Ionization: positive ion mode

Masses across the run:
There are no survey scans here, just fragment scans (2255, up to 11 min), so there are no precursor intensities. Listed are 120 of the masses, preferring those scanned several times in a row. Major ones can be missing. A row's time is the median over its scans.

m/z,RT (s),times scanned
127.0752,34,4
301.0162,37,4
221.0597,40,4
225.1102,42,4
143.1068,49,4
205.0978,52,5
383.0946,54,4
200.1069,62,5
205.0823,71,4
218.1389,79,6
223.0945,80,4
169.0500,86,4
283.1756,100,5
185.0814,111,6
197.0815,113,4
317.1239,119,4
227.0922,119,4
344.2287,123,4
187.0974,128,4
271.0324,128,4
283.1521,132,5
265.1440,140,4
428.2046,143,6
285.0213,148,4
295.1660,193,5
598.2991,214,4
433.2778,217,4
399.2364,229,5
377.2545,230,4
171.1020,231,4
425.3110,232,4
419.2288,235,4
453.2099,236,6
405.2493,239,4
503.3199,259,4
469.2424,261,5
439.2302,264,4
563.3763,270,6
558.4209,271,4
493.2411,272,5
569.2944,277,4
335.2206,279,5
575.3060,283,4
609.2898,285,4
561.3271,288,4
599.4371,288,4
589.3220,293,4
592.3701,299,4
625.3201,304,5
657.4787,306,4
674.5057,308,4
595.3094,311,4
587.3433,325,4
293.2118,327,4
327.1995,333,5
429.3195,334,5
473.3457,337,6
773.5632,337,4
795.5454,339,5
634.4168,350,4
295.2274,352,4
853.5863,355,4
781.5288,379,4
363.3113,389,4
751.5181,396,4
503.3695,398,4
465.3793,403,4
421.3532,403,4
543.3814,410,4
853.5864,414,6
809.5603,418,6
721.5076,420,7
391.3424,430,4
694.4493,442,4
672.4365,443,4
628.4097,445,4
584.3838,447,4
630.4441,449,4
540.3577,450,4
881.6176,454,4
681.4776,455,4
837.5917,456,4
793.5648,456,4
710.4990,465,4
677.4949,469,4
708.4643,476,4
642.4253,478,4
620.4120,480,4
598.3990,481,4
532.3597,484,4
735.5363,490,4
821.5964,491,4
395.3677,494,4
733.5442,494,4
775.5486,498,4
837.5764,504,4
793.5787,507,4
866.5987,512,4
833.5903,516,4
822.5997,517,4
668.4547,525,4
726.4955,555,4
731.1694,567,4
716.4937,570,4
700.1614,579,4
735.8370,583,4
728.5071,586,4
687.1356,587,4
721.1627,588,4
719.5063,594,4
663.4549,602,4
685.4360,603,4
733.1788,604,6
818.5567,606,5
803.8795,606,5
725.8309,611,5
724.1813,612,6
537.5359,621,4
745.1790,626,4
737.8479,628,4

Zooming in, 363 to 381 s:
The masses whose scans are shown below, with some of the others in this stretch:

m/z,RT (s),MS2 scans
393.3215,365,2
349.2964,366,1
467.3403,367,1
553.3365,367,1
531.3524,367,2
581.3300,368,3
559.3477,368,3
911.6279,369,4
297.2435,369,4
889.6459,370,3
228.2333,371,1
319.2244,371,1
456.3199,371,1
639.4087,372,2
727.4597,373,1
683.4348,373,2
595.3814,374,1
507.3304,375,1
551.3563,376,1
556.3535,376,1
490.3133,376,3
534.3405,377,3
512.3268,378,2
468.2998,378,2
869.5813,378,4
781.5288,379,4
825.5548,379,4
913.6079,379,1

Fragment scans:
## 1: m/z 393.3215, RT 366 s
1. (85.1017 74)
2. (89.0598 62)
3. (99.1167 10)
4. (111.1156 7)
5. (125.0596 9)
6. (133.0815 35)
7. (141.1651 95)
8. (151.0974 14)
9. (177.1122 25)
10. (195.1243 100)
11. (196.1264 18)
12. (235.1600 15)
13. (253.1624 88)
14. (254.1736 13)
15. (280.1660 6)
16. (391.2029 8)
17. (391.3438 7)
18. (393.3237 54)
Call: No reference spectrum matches. Formula: undetermined. Fragments with one fitting formula: 151.0974 C7H11N4+, 125.0596 C7H9O2+, 99.1167 C7H15+, 89.0598 C4H9O2+, 85.1017 C6H13+.

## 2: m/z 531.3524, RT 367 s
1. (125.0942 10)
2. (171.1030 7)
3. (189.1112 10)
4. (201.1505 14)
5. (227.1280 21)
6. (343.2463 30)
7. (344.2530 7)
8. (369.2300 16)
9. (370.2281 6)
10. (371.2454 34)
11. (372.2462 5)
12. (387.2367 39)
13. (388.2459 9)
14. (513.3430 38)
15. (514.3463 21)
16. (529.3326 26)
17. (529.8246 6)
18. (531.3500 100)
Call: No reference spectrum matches. Formula: undetermined.

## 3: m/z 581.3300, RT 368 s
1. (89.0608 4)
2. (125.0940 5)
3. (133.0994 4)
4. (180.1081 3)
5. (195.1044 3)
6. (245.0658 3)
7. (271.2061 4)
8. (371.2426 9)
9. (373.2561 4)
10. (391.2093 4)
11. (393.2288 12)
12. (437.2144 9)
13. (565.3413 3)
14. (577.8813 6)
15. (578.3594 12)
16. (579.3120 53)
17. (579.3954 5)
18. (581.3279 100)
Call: Ion formula C29H50NaO10+; adduct and structure open. This scan alone may not settle the call.

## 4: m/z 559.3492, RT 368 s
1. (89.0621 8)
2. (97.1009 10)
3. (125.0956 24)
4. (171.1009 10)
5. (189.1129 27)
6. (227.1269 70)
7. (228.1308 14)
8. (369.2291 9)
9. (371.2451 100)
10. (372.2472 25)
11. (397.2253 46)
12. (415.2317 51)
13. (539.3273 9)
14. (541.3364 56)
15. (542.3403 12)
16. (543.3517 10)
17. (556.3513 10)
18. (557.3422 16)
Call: Ion formula probably C29H51O10+.

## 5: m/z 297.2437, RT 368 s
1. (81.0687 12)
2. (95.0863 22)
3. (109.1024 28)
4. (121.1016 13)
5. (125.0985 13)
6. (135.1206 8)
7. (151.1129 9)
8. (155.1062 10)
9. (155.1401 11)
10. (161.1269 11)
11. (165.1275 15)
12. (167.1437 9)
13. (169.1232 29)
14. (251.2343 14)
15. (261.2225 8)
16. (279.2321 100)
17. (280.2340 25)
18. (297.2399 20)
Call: Ion formula C18H33O3+; adduct and structure open. This scan alone may not settle the call.
Fragment ions:
- 297.2399 = precursor
- 279.2321 = C18H31O2+ (H2O lost)
- 167.1437 = C11H19O+
- 165.1275 = C11H17O+
- 155.1062 = C9H15O2+
- 121.1016 = C9H13+
- 95.0863 = C7H11+
- 81.0687 = C6H9+

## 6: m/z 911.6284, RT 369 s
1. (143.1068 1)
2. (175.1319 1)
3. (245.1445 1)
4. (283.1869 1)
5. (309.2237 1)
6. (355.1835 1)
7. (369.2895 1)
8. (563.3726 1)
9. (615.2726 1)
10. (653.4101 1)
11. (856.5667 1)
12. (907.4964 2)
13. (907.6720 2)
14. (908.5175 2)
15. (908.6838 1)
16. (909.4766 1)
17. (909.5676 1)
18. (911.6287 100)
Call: Ion formula probably C45H92NaO16+. This ion alone may not settle the call.

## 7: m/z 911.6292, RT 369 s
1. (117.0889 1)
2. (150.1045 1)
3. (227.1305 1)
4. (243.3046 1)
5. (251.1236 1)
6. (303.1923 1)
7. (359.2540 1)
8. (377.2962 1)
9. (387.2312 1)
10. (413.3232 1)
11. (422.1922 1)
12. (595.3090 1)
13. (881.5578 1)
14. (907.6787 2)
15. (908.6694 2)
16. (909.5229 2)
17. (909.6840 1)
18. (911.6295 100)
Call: Ion formula probably C45H92NaO16+. This ion alone may not settle the call.

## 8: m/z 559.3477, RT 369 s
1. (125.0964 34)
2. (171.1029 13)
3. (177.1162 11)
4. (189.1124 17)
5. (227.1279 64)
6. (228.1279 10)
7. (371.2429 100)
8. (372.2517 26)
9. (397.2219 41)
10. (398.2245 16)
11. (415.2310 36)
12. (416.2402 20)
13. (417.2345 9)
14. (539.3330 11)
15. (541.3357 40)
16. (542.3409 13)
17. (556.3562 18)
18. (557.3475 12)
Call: Ion formula probably C29H51O10+.
Fragment ions:
- 541.3357 = C29H49O9+ (H2O lost)
- 416.2402 = C21H36O8+•
- 415.2310 = C21H35O8+
- 397.2219 = C21H33O7+
- 371.2429 = C20H35O6+
- 227.1279 = C12H19O4+
- 189.1124 = C9H17O4+
- 125.0964 = C8H13O+

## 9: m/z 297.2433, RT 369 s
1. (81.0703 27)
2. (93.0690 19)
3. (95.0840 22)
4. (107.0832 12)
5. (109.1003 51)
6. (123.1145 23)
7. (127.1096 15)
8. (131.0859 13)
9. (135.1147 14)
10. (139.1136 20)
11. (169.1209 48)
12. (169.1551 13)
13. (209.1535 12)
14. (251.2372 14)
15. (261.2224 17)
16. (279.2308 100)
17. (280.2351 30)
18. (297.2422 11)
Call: Ion formula C18H33O3+; adduct and structure open. This scan alone may not settle the call.
Fragment ions:
- 297.2422 = precursor
- 279.2308 = C18H31O2+ (H2O lost)
- 251.2372 = C17H31O+ (CH2O2 lost)
- 209.1535 = C13H21O2+ (C5H12O lost)
- 131.0859 = C10H11+
- 109.1003 = C8H13+
- 93.0690 = C7H9+
- 81.0703 = C6H9+

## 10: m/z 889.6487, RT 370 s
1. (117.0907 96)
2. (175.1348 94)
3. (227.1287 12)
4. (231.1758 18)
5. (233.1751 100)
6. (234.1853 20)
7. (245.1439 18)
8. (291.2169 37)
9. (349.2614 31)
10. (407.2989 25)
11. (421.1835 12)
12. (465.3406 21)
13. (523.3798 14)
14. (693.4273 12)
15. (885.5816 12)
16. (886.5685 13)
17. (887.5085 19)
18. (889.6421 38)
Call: [M+H]+ of C45H92O16; best candidate, uncertain: CC(O)COC(C)COC(C)COC(C)COC(C)COC(C)COC(C)COC(C)COC(C)COC(C)COC(C)COC(C)COC(C)COC(C)COC(C)CO. Class: Organooxygen compounds. This scan alone may not settle the call.
Chance of each structure for C45H92O16 [M+H]+:
- CC(O)COC(C)COC(C)COC(C)COC(C)COC(C)COC(C)COC(C)COC(C)COC(C)COC(C)COC(C)COC(C)COC(C)COC(C)CO (64%)
- not listed (36%)
Fragment ions:
- 889.6421 = precursor
- 693.4273 = C31H65O16+
- 465.3406 = C24H49O8+
- 421.1835 = C22H29O8+
- 407.2989 = C21H43O7+
- 291.2169 = C15H31O5+
- 233.1751 = C12H25O4+
- 117.0907 = C6H13O2+

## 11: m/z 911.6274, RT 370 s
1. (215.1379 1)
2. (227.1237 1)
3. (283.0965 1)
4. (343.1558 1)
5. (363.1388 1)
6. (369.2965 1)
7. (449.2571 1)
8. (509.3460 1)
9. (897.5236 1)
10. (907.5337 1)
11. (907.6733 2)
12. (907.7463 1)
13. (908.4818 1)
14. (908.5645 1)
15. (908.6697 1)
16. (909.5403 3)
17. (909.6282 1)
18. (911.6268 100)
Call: Comes out with scan 10, and together they fit one molecule, C45H92O16, as [M+H]+ there and [M+Na]+ here. The ion is then C45H92NaO16+.

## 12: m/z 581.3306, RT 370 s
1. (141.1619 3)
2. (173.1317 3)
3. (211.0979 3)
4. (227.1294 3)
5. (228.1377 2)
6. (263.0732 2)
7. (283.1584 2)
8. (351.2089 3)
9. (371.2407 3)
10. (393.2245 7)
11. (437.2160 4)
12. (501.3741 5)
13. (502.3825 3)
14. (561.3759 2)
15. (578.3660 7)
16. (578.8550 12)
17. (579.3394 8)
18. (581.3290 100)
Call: Ion formula C29H50NaO10+; adduct and structure open. This scan alone may not settle the call.

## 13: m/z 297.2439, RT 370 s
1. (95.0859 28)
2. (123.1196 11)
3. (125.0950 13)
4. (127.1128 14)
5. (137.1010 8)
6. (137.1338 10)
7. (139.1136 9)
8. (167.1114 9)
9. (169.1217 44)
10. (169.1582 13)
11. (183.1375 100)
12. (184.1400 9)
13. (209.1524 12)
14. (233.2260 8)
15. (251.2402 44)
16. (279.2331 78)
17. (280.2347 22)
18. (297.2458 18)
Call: Ion formula C18H33O3+; adduct and structure open. This scan alone may not settle the call.
Fragment ions:
- 233.2260 = C17H29+ (CH2O2 + H2O lost)
- 209.1524 = C13H21O2+ (C5H12O lost)
- 183.1375 = C11H19O2+
- 169.1582 = C11H21O+
- 169.1217 = C10H17O2+
- 125.0950 = C8H13O+
- 95.0859 = C7H11+

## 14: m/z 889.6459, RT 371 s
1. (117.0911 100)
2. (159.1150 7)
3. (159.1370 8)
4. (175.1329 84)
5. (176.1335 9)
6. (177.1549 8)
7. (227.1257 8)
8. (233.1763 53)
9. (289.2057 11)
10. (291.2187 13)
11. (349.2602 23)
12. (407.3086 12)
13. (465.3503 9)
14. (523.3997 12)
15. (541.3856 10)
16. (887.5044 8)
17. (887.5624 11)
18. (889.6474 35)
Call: [M+H]+ of C45H92O16; best candidate, uncertain: CC(O)COC(C)COC(C)COC(C)COC(C)COC(C)COC(C)COC(C)COC(C)COC(C)COC(C)COC(C)COC(C)COC(C)COC(C)CO. This scan alone may not settle the call.
Chance of each structure for C45H92O16 [M+H]+:
- CC(O)COC(C)COC(C)COC(C)COC(C)COC(C)COC(C)COC(C)COC(C)COC(C)COC(C)COC(C)COC(C)COC(C)COC(C)CO (65%)
- not listed (35%)
Fragment ions:
- 889.6474 = precursor
- 465.3503 = C35H45+
- 175.1329 = C9H19O3+
- 159.1370 = C9H19O2+
- 117.0911 = C6H13O2+

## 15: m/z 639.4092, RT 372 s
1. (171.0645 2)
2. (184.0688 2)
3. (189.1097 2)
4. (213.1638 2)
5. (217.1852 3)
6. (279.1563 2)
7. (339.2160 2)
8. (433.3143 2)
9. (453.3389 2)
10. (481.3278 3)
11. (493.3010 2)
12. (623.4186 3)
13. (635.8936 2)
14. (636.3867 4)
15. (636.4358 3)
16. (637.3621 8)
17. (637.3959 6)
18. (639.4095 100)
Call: Ion formula probably C33H60NaO10+. This scan alone may not settle the call.

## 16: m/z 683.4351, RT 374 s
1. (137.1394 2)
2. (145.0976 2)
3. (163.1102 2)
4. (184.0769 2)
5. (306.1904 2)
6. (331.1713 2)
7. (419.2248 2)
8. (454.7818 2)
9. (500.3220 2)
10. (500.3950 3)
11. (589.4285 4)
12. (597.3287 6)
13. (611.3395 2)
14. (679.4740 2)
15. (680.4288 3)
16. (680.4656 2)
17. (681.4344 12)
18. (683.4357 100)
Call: Ion formula probably C37H63O11+. This scan alone may not settle the call.

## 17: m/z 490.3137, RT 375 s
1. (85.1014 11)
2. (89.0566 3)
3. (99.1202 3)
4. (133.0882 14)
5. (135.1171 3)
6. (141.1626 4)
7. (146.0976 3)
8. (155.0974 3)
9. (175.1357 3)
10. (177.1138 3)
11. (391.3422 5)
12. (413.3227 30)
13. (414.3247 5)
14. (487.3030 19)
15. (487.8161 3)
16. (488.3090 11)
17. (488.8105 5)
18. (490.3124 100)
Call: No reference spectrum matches. Formula: undetermined. Fragments with one fitting formula: 135.1171 C10H15+, 85.1014 C6H13+.

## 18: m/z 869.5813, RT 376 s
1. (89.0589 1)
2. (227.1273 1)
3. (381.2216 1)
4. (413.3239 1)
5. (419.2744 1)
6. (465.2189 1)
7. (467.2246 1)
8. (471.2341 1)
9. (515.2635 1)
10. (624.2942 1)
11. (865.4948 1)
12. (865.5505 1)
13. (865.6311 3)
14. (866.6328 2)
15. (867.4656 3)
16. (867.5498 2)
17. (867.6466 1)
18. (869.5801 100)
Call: Ion formula probably C42H86NaO16+. This ion alone may not settle the call.

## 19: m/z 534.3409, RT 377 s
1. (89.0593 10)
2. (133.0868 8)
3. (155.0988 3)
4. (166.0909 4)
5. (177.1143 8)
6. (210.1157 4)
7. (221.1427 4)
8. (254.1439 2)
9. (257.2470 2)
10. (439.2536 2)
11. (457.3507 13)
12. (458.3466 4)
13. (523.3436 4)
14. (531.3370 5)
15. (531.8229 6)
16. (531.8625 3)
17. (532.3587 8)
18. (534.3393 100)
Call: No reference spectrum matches. Formula: undetermined. Fragments with one fitting formula: 89.0593 C4H9O2+.

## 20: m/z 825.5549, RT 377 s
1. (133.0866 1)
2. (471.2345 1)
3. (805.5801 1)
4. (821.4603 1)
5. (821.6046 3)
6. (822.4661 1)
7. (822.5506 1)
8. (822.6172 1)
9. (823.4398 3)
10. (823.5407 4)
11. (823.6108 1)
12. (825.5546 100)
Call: Ion formula probably C40H82NaO15+. This ion alone may not settle the call.

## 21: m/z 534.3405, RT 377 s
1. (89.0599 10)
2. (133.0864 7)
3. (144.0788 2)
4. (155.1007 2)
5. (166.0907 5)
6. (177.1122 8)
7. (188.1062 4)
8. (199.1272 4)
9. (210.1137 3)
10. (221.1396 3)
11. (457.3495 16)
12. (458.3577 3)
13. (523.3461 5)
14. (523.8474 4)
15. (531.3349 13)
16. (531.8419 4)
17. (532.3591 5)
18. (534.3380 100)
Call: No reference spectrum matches. Formula: undetermined. Fragments with one fitting formula: 133.0864 C6H13O3+, 89.0599 C4H9O2+.

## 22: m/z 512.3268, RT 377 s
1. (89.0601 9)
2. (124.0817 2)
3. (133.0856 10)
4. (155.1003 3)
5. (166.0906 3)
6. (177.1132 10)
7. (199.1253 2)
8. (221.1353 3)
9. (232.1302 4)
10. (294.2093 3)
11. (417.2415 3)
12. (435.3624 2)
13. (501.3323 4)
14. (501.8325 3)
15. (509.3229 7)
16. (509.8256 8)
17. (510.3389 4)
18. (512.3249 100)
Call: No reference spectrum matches. Formula: undetermined. Fragments with one fitting formula: 133.0856 C6H13O3+, 89.0601 C4H9O2+.

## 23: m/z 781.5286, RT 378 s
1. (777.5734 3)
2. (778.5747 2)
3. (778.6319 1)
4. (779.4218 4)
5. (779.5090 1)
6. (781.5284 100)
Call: Ion formula probably C38H78NaO14+. This ion alone may not settle the call.

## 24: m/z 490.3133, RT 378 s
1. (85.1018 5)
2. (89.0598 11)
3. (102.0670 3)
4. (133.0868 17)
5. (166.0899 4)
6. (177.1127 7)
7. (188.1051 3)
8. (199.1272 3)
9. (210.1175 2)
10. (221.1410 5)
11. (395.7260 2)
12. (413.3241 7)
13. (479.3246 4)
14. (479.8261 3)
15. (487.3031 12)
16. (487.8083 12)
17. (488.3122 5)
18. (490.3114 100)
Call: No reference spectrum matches. Formula: undetermined. Fragments with one fitting formula: 89.0598 C4H9O2+.

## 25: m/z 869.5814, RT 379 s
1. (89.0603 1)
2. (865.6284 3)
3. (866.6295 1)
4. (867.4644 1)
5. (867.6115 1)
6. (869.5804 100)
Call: Ion formula probably C42H86NaO16+. This ion alone may not settle the call.

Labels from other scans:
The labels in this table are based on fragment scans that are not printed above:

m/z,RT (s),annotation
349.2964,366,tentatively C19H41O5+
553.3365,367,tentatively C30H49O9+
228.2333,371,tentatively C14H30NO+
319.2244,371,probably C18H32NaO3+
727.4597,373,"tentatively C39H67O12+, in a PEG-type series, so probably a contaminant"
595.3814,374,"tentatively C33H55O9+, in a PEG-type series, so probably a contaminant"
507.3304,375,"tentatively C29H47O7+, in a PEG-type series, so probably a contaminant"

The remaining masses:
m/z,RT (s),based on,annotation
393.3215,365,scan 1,unknown
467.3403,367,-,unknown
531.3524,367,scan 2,unknown
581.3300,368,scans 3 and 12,probably C29H50NaO10+
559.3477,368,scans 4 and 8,tentatively C29H51O10+
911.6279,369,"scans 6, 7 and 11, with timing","probably [M+Na]+ of the molecule that gives 889.6459 (C45H92O16), usually a lab contaminant"
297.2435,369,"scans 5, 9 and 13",probably C18H33O3+
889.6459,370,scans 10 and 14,"tentatively CC(O)COC(C)COC(C)COC(C)COC(C)COC(C)COC(C)COC(C)COC(C)COC(C)COC(C)COC(C)COC(C)COC(C)COC(C)CO, C45H92O16 [M+H]+, usually a lab contaminant"
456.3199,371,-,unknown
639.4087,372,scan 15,"tentatively C33H60NaO10+, in a PEG-type series, so probably a contaminant"
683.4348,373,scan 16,"tentatively C37H63O11+, in a PEG-type series, so probably a contaminant"
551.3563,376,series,"likely a PEG-type polymer or detergent, in a series 44.026 Da apart in neutral mass"
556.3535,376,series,"likely a PEG-type polymer or detergent, in a series 44.026 Da apart in neutral mass"
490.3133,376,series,"likely a PEG-type polymer or detergent, in a series 44.026 Da apart in neutral mass"
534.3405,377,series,"likely a PEG-type polymer or detergent, in a series 44.026 Da apart in neutral mass"
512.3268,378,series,"likely a PEG-type polymer or detergent, in a series 44.026 Da apart in neutral mass"
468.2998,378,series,"likely a PEG-type polymer or detergent, in a series 44.026 Da apart in neutral mass"
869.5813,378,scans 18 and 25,"tentatively C42H86NaO16+, in a PEG-type series, so probably a contaminant"
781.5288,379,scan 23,"tentatively C38H78NaO14+, in a PEG-type series, so probably a contaminant"
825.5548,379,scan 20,"tentatively C40H82NaO15+, in a PEG-type series, so probably a contaminant"
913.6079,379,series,"likely a PEG-type polymer or detergent, in a series 44.026 Da apart in neutral mass"

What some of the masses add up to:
- At 370 s, 2 masses probably come from one molecule, tentatively CC(O)COC(C)COC(C)COC(C)COC(C)COC(C)COC(C)COC(C)COC(C)COC(C)COC(C)COC(C)COC(C)COC(C)COC(C)CO (C45H92O16), usually a lab contaminant: 889.6459 [M+H]+ and 911.6279 [M+Na]+.